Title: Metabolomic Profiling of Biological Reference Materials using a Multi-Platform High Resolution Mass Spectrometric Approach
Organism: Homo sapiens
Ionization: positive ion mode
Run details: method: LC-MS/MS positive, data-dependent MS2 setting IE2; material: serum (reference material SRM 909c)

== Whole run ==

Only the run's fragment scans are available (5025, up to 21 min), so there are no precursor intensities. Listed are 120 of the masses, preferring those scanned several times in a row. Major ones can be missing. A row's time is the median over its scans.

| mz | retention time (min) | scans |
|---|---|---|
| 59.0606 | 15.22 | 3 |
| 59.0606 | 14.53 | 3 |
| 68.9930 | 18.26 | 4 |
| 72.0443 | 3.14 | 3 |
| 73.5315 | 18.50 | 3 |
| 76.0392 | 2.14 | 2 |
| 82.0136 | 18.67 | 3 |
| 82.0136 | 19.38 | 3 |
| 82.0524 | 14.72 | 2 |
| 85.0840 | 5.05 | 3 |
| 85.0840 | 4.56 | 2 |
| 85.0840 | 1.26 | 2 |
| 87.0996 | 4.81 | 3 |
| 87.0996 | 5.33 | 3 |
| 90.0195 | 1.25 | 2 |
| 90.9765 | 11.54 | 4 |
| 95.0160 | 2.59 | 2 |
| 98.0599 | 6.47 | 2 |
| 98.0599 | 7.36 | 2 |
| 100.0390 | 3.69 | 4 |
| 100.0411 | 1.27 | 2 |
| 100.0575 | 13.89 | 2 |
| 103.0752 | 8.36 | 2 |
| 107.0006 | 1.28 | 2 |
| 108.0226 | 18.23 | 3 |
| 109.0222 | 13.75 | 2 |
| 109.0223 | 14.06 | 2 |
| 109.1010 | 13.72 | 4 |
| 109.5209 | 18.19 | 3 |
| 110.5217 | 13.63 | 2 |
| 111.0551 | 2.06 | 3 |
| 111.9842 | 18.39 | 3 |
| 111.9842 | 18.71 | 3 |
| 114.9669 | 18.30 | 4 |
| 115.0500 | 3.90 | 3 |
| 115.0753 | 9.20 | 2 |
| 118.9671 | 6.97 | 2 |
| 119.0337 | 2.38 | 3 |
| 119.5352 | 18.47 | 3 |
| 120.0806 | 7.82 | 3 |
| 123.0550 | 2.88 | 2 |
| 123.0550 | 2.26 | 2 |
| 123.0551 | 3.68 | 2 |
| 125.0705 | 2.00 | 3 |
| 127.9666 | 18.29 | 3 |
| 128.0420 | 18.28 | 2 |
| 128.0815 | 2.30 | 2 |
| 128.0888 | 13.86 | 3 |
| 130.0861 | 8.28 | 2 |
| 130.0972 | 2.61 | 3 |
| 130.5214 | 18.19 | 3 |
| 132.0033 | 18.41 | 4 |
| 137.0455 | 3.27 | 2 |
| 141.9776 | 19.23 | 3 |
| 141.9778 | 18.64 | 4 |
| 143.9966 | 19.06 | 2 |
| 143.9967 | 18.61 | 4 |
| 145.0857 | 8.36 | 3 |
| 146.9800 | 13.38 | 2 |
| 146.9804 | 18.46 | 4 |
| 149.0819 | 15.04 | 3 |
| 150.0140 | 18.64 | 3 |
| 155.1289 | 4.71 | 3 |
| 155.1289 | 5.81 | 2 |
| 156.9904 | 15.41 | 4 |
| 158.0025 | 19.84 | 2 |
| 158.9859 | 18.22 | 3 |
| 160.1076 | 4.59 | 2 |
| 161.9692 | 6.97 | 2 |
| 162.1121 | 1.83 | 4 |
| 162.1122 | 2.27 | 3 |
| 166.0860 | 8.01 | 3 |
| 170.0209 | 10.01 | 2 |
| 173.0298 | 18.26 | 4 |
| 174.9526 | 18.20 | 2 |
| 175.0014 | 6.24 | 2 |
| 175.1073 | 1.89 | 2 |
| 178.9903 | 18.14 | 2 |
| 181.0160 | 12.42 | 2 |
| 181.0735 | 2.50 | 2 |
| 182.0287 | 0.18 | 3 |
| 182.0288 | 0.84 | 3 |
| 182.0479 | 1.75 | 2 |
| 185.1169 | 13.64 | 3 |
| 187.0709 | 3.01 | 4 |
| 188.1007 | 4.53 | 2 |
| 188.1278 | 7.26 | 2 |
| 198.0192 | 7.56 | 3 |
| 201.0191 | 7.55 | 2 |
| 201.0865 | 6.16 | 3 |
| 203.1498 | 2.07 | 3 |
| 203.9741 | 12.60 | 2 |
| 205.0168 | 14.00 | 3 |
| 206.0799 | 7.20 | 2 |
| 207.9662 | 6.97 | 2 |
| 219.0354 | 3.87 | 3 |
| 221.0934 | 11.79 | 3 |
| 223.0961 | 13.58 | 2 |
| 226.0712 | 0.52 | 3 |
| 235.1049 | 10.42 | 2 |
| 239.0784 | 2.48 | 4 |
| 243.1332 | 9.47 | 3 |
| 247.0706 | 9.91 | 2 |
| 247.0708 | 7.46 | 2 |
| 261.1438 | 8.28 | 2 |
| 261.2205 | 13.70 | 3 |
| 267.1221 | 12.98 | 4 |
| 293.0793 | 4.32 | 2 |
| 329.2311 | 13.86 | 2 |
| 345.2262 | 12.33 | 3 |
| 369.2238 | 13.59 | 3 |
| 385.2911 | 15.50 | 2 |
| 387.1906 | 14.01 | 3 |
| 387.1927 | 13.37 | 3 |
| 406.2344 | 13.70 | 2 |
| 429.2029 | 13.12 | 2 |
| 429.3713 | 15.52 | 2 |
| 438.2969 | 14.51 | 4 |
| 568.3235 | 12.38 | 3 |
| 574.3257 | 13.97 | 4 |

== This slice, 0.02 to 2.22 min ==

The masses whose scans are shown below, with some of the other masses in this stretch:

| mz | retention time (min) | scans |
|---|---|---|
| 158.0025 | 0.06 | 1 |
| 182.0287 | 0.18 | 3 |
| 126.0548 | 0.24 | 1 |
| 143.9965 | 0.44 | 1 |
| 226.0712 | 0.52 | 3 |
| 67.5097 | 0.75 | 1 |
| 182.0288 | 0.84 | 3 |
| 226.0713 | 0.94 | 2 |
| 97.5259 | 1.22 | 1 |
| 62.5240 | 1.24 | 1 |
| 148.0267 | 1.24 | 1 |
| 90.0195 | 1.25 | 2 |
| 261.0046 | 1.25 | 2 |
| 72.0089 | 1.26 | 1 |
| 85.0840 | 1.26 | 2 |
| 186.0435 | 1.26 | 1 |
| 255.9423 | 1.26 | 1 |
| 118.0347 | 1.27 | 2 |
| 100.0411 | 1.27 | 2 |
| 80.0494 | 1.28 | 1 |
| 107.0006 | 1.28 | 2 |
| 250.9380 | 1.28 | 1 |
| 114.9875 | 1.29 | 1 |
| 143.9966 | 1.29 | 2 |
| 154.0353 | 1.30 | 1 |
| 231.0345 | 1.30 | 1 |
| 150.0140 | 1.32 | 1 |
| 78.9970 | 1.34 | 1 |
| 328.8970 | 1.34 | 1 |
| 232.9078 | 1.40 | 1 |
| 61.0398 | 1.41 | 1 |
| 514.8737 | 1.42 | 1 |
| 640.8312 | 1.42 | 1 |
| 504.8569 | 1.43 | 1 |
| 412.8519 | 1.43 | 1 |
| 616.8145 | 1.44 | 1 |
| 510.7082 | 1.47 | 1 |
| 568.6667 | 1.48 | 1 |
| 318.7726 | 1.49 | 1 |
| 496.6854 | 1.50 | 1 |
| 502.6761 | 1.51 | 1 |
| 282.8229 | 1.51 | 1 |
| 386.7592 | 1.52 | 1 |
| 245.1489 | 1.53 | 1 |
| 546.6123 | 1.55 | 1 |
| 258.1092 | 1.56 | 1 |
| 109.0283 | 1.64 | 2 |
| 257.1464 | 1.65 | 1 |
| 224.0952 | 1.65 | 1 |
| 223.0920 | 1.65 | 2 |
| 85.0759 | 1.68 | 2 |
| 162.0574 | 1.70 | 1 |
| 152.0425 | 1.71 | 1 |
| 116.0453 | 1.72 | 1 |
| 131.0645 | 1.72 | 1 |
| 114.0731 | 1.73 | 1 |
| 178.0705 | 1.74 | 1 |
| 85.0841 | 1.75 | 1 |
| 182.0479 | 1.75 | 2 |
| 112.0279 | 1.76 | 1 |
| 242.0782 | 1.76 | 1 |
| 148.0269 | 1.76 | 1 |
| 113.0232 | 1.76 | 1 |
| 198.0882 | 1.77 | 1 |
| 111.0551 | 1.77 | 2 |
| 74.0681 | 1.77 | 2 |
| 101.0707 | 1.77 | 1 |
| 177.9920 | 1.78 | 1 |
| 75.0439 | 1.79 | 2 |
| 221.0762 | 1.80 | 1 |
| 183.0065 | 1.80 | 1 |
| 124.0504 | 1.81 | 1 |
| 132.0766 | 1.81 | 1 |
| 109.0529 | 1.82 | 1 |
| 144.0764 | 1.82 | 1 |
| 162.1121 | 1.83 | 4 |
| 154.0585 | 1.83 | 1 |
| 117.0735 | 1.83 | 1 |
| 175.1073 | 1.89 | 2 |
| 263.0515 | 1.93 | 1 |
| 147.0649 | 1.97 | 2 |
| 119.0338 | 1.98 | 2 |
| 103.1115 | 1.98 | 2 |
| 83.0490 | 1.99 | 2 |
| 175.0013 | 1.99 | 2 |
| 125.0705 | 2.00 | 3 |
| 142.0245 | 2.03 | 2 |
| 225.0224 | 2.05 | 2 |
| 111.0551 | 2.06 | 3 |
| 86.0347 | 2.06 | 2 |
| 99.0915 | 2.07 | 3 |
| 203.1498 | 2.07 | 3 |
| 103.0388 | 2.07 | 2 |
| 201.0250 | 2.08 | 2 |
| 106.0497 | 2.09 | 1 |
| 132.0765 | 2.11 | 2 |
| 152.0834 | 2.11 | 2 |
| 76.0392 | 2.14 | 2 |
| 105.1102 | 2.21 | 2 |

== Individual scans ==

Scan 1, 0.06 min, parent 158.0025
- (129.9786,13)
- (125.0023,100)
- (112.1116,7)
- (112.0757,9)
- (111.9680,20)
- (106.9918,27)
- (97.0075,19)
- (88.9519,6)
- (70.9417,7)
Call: Formula: undetermined. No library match.

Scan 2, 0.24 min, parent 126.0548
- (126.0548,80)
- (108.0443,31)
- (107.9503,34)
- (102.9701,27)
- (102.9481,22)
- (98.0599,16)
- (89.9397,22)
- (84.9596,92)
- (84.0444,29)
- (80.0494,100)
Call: The ion is C6H8NO2+.

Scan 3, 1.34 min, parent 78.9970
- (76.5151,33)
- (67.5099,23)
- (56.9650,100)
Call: Likely inorganic or metal-containing ion.

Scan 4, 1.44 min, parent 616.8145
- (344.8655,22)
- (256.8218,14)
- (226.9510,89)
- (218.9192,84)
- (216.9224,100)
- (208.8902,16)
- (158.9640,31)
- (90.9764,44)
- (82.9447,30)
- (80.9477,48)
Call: Likely inorganic or metal-containing ion.

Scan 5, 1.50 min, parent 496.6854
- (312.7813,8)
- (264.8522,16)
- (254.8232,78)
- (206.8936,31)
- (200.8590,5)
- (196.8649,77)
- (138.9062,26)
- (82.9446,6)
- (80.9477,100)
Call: Likely inorganic or metal-containing ion.

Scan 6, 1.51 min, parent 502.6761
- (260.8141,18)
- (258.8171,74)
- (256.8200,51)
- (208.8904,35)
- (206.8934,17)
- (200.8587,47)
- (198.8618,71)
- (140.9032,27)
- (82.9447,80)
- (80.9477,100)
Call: Likely inorganic or metal-containing ion.

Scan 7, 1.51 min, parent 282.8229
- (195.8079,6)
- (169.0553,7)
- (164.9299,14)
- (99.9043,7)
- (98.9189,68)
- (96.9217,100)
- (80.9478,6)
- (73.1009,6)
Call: Likely inorganic or metal-containing ion.

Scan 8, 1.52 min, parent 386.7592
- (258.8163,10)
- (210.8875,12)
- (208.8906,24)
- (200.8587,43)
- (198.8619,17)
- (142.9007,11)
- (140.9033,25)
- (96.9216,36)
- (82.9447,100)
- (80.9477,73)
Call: Likely inorganic or metal-containing ion.

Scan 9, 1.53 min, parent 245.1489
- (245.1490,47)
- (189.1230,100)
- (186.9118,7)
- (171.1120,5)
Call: C11H21N2O4+; most likely C11H20N2O4 as [M+H]+. No structure assigned.
Peak assignments: 171.1120: C8H15N2O2+ (loss of C3H6O2); 189.1230: C8H17N2O3+ (loss of C3H4O); 245.1490: C11H21N2O4+ precursor
Chance of each structure for C11H20N2O4 [M+H]+: CC(C)(C)OC(=O)N1CCCC(N)(C(=O)O)C1, p=0.06; 2-acetamido-6-(propanoylamino)hexanoic acid, CCC(=O)NCCCCC(NC(C)=O)C(=O)O (in silico), p=0.04; 5-amino-2-[di(propanoyl)amino]pentanoic acid, CCC(=O)N(C(=O)CC)C(CCCN)C(=O)O, p=0.03; none of these, p=0.87

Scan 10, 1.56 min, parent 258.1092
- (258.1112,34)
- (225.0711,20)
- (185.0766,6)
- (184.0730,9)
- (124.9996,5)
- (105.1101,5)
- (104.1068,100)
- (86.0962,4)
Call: C8H20NO6P, seen as [M+H]+. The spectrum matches Glycero-3-phosphocholine, C[N+](C)(C)CCOP(=O)([O-])OCC(O)CO (MSI level 2).
Peak assignments: 86.0962: C5H12N+; 104.1068: C5H14NO+; 124.9996: C2H6O4P+; 184.0730: C5H15NO4P+ (loss of C3H6O2); 258.1112: C8H21NO6P+ precursor

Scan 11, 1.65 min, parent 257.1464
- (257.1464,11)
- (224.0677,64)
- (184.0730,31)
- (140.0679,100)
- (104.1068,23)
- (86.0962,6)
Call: Low-mass fragments fit 104.1068 C5H14NO+, 86.0962 C5H12N+. Possible markers: 104.1068 (choline). Formula: undetermined. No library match.

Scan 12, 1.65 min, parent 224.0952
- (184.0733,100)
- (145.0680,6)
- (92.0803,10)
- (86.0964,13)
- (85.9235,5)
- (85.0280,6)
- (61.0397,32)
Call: Low-mass fragments fit 86.0964 C5H12N+. Formula: undetermined. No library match.

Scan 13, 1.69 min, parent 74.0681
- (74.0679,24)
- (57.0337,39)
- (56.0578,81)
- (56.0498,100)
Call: The ion is C4H9O+. The selected precursor is its M+1 isotope peak.

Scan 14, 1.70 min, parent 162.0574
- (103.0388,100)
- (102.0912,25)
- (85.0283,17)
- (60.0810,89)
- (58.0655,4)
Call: Ion formula probably C6H12NO2S+. This ion alone may not settle the call.
Peak assignments: 58.0655: C3H8N+; 60.0810: C3H10N+; 85.0283: C4H5O2+ (loss of C2H7NS); 102.0912: C5H12NO+ (loss of COS)

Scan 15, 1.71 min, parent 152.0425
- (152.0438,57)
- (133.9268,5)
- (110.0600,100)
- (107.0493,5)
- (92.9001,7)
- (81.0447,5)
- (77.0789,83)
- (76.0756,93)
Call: The ion is C4H7N3NaO2+. This ion alone may not settle the call. Much of the strong signal is not assigned to this ion.

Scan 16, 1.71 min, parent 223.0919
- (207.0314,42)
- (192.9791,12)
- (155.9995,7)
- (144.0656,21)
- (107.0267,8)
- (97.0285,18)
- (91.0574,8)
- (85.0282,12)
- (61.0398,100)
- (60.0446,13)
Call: Tentatively NC(=O)NC1OC(CO)C(O)C(O)C1O (C7H14N2O6, [M+H]+).
Peak assignments: 60.0446: C2H6NO+; 85.0282: C4H5O2+; 97.0285: C5H5O2+; 144.0656: C6H10NO3+ (loss of CH5NO3)
Chance of each structure for C7H14N2O6 [M+H]+: NC(=O)NC1OC(CO)C(O)C(O)C1O, p=0.55; none of these, p=0.45

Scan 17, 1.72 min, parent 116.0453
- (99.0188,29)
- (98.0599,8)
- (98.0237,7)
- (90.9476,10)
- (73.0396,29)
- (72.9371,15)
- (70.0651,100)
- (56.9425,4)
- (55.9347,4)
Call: C3H6N3O2+; most likely C3H5N3O2 as [M+H]+. No structure assigned. Much of the strong signal is not assigned to this ion.

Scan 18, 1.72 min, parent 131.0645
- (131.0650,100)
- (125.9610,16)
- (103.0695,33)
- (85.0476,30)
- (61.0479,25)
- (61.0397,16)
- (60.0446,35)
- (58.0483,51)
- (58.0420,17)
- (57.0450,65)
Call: The ion is C4H8N3O2+. The selected precursor is its M+1 isotope peak.

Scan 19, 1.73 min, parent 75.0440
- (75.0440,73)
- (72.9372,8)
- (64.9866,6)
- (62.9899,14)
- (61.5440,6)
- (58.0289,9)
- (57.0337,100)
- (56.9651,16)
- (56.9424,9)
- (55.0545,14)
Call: C3H7O2+; most likely C3H6O2 as [M+H]+. No structure assigned.
Peak assignments: 57.0337: C3H5O+ (loss of H2O); 75.0440: C3H7O2+ precursor

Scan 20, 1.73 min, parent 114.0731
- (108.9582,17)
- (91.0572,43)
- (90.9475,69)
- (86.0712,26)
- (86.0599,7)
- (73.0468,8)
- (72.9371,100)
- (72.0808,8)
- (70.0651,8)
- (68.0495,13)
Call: Formula: undetermined. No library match.

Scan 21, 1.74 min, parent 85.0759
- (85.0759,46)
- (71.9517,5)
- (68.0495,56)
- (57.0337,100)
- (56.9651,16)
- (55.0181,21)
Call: The ion is C4H9N2+. This scan alone may not settle the call.

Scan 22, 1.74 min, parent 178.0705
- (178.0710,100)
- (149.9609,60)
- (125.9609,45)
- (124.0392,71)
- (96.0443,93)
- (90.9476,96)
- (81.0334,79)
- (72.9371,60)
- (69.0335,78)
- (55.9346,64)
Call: C6H12NO5+; most likely C6H11NO5 as [M+H]+. No structure assigned. Much of the strong signal is not assigned to this ion.

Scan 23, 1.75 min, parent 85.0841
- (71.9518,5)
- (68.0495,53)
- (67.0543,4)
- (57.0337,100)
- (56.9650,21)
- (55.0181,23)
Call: Ion formula probably C5H10N+. The selected precursor is its M+1 isotope peak.

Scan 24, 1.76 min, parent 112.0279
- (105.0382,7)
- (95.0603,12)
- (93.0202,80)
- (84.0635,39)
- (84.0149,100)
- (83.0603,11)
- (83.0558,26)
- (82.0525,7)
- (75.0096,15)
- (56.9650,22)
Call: Formula: undetermined. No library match.

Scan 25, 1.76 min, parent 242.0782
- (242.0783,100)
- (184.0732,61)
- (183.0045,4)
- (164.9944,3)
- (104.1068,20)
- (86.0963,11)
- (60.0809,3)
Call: Ion formula probably C7H17NO6P+.
Peak assignments: 60.0809: C3H10N+; 86.0963: C5H12N+; 104.1068: C5H14NO+; 164.9944: C4H6O5P+; 183.0045: C4H8O6P+ (loss of C3H9N); 184.0732: C5H15NO4P+ (loss of C2H2O2); 242.0783: C7H17NO6P+ precursor
Chance of each structure for C7H17NO6P [M+H]+: C[N+](C)(C)CCOP(=O)(O)OCC(=O)O, p=0.38; none of these, p=0.62

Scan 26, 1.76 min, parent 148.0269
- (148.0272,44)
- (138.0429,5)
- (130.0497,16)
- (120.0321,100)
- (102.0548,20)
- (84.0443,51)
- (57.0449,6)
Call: Ion formula probably C5H7KN3+. This ion alone may not settle the call.

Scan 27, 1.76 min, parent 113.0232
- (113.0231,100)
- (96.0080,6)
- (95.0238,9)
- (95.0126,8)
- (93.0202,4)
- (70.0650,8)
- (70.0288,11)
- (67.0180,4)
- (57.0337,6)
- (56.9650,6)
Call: Losses from the precursor: H2O to 95.0126, CH2O2 to 67.0180. Low-mass fragments fit 95.0126 C5H3O2+, 67.0180 C4H3O+, 57.0337 C3H5O+. Formula: undetermined. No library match.

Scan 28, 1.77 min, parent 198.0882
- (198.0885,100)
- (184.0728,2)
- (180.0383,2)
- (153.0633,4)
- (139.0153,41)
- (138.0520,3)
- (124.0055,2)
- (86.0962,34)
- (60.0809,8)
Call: The ion is C6H17NO4P+.
Peak assignments: 60.0809: C3H10N+; 86.0962: C5H12N+; 139.0153: C3H8O4P+ (loss of C3H9N); 184.0728: C5H15NO4P+ (loss of CH2); 198.0885: C6H17NO4P+ precursor

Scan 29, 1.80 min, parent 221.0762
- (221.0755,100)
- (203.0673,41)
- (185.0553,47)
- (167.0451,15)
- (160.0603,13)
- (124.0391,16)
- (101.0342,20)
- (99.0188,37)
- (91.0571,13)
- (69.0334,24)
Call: Ion formula probably C7H13N2O6+.
Peak assignments: 69.0334: C4H5O+; 99.0188: C3H3N2O2+; 101.0342: C3H5N2O2+; 124.0391: C6H6NO2+; 160.0603: C6H10NO4+ (loss of CH3NO2); 167.0451: C7H7N2O3+ (loss of 3 H2O); 185.0553: C7H9N2O4+ (loss of 2 H2O); 221.0755: C7H13N2O6+ precursor
Chance of each structure for C7H12N2O6 [M+H]+: O=C1NC(=O)C(C(O)C(O)C(O)CO)N1, p=0.16; O=c1[nH]cc(C(O)C(O)C(O)CO)n1O, p=0.03; none of these, p=0.81

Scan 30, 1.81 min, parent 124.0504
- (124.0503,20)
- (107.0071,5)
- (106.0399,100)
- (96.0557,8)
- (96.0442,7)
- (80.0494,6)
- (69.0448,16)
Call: C5H6N3O+; most likely C5H5N3O as [M+H]+. No structure assigned.
Peak assignments: 69.0448: C3H5N2+ (loss of C2HNO); 96.0557: C4H6N3+ (loss of CO); 106.0399: C5H4N3+ (loss of H2O); 124.0503: C5H6N3O+ precursor
Chance of each structure for C5H5N3O [M+H]+: N=CC(=O)c1cnc[nH]1 (in silico), p=0.17; N-(2-pyrimidinyl)formamide, O=CNc1ncccn1, p=0.05; none of these, p=0.78

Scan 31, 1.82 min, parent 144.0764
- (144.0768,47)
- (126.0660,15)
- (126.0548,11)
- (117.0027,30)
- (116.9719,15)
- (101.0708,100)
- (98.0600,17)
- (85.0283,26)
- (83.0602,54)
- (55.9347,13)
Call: C5H10N3O2+; most likely C5H9N3O2 as [M+H]+. No structure assigned.
Peak assignments: 83.0602: C4H7N2+ (loss of CH3NO2); 85.0283: C4H5O2+ (loss of CH5N3); 101.0708: C4H9N2O+ (loss of HNCO); 126.0660: C5H8N3O+ (loss of H2O); 144.0768: C5H10N3O2+ precursor

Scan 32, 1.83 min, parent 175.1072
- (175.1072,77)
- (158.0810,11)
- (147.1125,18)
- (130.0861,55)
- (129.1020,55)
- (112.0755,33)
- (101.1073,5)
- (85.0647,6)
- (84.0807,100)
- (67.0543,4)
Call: C7H15N2O3+; most likely C7H14N2O3 as [M+H]+. No structure assigned.
Peak assignments: 67.0543: C5H7+; 84.0807: C5H10N+ (loss of C2H5NO3); 85.0647: C5H9O+ (loss of C2H6N2O2); 101.1073: C5H13N2+ (loss of C2H2O3); 112.0755: C6H10NO+ (loss of CH5NO2); 129.1020: C6H13N2O+ (loss of CH2O2); 130.0861: C6H12NO2+ (loss of CH3NO); 147.1125: C6H15N2O2+ (loss of CO); 158.0810: C7H12NO3+ (loss of NH3); 175.1072: C7H15N2O3+ precursor

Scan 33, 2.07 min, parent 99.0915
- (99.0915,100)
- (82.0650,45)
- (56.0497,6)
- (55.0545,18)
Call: The ion is C5H11N2+.
Peak assignments: 55.0545: C4H7+ (loss of CH4N2); 56.0497: C3H6N+ (loss of C2H5N); 82.0650: C5H8N+ (loss of NH3); 99.0915: C5H11N2+ precursor
Chance of each structure for C5H10N2 [M+H]+: 5-aminopentanenitrile, N#CCCCCN, p=0.44; none of these, p=0.56

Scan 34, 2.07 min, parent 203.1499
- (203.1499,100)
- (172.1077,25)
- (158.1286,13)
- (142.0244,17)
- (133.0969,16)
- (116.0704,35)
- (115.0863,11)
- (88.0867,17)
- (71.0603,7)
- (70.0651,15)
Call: Neutral formula C8H18N4O2 ([M+H]+); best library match Symmetric dimethylarginine, SMILES CN=C(NC)NCCCC(N)C(=O)O. The spectrum does not separate it from N,N-dimethylarginine (CN(C)C(N)=NCCCC(N)C(=O)O).
Peak assignments: 70.0651: C4H8N+; 71.0603: C3H7N2+; 88.0867: C3H10N3+; 115.0863: C5H11N2O+ (loss of C3H8N2O); 116.0704: C5H10NO2+ (loss of C3H9N3); 133.0969: C5H13N2O2+ (loss of C3H6N2); 158.1286: C7H16N3O+ (loss of CH3NO); 172.1077: C7H14N3O2+ (loss of CH5N); 203.1499: C8H19N4O2+ precursor

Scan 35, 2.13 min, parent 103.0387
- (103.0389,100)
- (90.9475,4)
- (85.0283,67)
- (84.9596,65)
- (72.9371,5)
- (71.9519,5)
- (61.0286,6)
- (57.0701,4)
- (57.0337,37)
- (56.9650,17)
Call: The ion is C4H7O3+. May be an in-source fragment.
Peak assignments: 57.0337: C3H5O+ (loss of CH2O2); 61.0286: C2H5O2+ (loss of C2H2O); 85.0283: C4H5O2+ (loss of H2O); 103.0389: C4H7O3+ precursor

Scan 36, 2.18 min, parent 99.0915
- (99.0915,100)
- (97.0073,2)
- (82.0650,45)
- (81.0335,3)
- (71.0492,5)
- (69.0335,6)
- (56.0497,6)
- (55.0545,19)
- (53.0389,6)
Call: The ion is C5H11N2+. Likely class: Organonitrogen compounds.
Peak assignments: 53.0389: C4H5+ (loss of CH6N2); 55.0545: C4H7+ (loss of CH4N2); 56.0497: C3H6N+ (loss of C2H5N); 82.0650: C5H8N+ (loss of NH3); 99.0915: C5H11N2+ precursor
Chance of each structure for C5H10N2 [M+H]+: 5-aminopentanenitrile, N#CCCCCN, p=0.44; none of these, p=0.56

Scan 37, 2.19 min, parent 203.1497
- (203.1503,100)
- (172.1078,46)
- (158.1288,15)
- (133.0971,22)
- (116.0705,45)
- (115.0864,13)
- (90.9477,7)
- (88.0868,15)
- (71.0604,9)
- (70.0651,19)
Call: Putatively Symmetric dimethylarginine (C8H18N4O2, [M+H]+): CN=C(NC)NCCCC(N)C(=O)O The isomer N,N-dimethylarginine (CN(C)C(N)=NCCCC(N)C(=O)O) fits about as well.
Peak assignments: 70.0651: C4H8N+; 71.0604: C3H7N2+; 88.0868: C3H10N3+; 115.0864: C5H11N2O+ (loss of C3H8N2O); 116.0705: C5H10NO2+ (loss of C3H9N3); 133.0971: C5H13N2O2+ (loss of C3H6N2); 158.1288: C7H16N3O+ (loss of CH3NO); 172.1078: C7H14N3O2+ (loss of CH5N); 203.1503: C8H19N4O2+ precursor

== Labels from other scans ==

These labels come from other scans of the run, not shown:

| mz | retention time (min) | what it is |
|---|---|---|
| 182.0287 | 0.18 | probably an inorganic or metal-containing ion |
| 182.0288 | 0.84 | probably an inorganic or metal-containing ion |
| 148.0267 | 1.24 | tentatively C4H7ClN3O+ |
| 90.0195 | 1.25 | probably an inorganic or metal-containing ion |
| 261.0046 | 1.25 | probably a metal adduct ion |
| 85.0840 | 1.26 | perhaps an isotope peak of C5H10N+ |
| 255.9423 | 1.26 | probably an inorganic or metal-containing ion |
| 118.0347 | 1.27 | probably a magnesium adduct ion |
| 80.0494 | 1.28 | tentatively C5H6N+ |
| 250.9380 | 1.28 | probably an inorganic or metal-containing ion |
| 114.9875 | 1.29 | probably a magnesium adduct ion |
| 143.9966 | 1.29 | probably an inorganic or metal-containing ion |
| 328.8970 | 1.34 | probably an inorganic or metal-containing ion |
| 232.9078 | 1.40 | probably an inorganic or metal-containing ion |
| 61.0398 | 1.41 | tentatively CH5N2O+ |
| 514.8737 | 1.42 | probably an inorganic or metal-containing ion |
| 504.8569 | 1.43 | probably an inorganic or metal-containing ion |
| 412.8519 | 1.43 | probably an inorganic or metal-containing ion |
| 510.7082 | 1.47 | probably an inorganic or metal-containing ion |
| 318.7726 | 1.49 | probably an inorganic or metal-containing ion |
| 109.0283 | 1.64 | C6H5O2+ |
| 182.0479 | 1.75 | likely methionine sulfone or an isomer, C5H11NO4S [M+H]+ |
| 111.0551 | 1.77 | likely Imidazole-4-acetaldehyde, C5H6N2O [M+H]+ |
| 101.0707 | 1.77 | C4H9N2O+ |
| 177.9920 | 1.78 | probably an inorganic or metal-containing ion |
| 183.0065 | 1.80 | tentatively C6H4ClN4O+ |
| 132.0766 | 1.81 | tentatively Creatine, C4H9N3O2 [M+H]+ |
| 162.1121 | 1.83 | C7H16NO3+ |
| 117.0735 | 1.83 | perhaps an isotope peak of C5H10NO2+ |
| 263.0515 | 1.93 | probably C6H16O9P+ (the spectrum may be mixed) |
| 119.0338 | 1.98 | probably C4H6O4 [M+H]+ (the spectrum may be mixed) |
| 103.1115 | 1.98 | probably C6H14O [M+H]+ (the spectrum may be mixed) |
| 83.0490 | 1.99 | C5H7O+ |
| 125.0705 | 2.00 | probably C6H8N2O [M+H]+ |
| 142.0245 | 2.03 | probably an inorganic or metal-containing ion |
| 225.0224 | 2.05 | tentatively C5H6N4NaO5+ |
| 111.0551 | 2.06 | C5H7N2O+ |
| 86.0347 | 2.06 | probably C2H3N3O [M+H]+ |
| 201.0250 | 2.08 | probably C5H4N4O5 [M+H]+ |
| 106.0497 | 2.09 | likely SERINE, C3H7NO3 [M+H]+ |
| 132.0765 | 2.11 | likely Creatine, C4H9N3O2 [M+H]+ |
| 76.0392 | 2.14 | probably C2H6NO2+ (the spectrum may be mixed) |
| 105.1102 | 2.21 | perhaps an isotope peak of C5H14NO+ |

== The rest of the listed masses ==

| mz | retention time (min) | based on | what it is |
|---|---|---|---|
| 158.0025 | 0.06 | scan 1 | unknown |
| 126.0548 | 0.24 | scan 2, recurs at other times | probably C6H8NO2+ (perhaps background, or a peak's tail) |
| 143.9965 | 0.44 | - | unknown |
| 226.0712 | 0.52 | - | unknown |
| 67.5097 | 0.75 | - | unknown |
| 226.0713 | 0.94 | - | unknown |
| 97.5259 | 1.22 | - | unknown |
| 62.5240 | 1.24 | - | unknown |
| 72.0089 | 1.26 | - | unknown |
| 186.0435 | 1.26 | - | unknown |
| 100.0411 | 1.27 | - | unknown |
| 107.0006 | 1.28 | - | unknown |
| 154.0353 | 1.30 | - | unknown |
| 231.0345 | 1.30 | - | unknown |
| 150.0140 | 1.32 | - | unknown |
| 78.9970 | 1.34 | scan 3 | probably an inorganic or metal-containing ion |
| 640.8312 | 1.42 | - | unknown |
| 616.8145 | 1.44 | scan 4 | probably an inorganic or metal-containing ion |
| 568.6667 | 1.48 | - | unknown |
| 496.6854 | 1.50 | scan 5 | probably an inorganic or metal-containing ion |
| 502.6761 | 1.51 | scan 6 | probably an inorganic or metal-containing ion |
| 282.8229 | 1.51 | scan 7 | probably an inorganic or metal-containing ion |
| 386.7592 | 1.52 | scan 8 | probably an inorganic or metal-containing ion |
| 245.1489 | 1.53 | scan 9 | probably C11H20N2O4 [M+H]+ |
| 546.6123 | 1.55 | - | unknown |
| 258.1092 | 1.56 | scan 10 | putatively Glycero-3-phosphocholine, C8H20NO6P [M+H]+ |
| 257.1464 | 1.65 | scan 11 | unknown |
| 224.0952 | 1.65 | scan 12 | unknown |
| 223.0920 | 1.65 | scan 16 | tentatively NC(=O)NC1OC(CO)C(O)C(O)C1O, C7H14N2O6 [M+H]+ |
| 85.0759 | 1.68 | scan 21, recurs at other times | probably C4H9N2+ (perhaps background, or a peak's tail) |
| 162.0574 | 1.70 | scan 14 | tentatively C6H12NO2S+ |
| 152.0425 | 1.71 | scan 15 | probably C4H7N3NaO2+ (the spectrum may be mixed) |
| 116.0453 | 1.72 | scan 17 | probably C3H5N3O2 [M+H]+ (the spectrum may be mixed) |
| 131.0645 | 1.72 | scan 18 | perhaps an isotope peak of C4H8N3O2+ |
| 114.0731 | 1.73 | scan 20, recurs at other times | unknown (perhaps background, or a peak's tail) |
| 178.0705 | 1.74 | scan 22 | probably C6H11NO5 [M+H]+ (the spectrum may be mixed) |
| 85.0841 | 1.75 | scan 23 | perhaps an isotope peak of C5H10N+ |
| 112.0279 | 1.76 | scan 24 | unknown |
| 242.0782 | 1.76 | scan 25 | tentatively C7H17NO6P+ |
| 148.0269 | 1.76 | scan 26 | tentatively C5H7KN3+ |
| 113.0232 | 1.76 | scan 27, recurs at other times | unknown (perhaps background, or a peak's tail) |
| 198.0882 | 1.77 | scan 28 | C6H17NO4P+ |
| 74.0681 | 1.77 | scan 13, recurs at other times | perhaps an isotope peak of C4H9O+ (perhaps background, or a peak's tail) |
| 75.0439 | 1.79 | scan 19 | probably C3H6O2 [M+H]+ |
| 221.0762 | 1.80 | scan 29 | tentatively C7H13N2O6+ |
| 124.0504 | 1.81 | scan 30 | probably C5H5N3O [M+H]+ |
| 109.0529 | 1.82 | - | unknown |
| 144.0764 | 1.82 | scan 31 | probably C5H9N3O2 [M+H]+ |
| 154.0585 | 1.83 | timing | probably [M+Na]+ of the molecule that gives 132.0766 (tentatively Creatine) |
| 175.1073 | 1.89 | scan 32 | probably C7H14N2O3 [M+H]+ |
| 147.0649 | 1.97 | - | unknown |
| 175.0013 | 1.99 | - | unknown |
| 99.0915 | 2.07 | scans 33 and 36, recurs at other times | C5H11N2+ (perhaps background, or a peak's tail) |
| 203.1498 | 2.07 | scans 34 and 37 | putatively Symmetric dimethylarginine or an isomer, C8H18N4O2 [M+H]+ |
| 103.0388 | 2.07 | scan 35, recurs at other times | C4H7O3+ (perhaps background, or a peak's tail) |
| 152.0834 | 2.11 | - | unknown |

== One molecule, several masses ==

- At 1.81 min, 2 masses probably come from one molecule, tentatively Creatine (C4H9N3O2): 132.0766 [M+H]+ and 154.0585 [M+Na]+.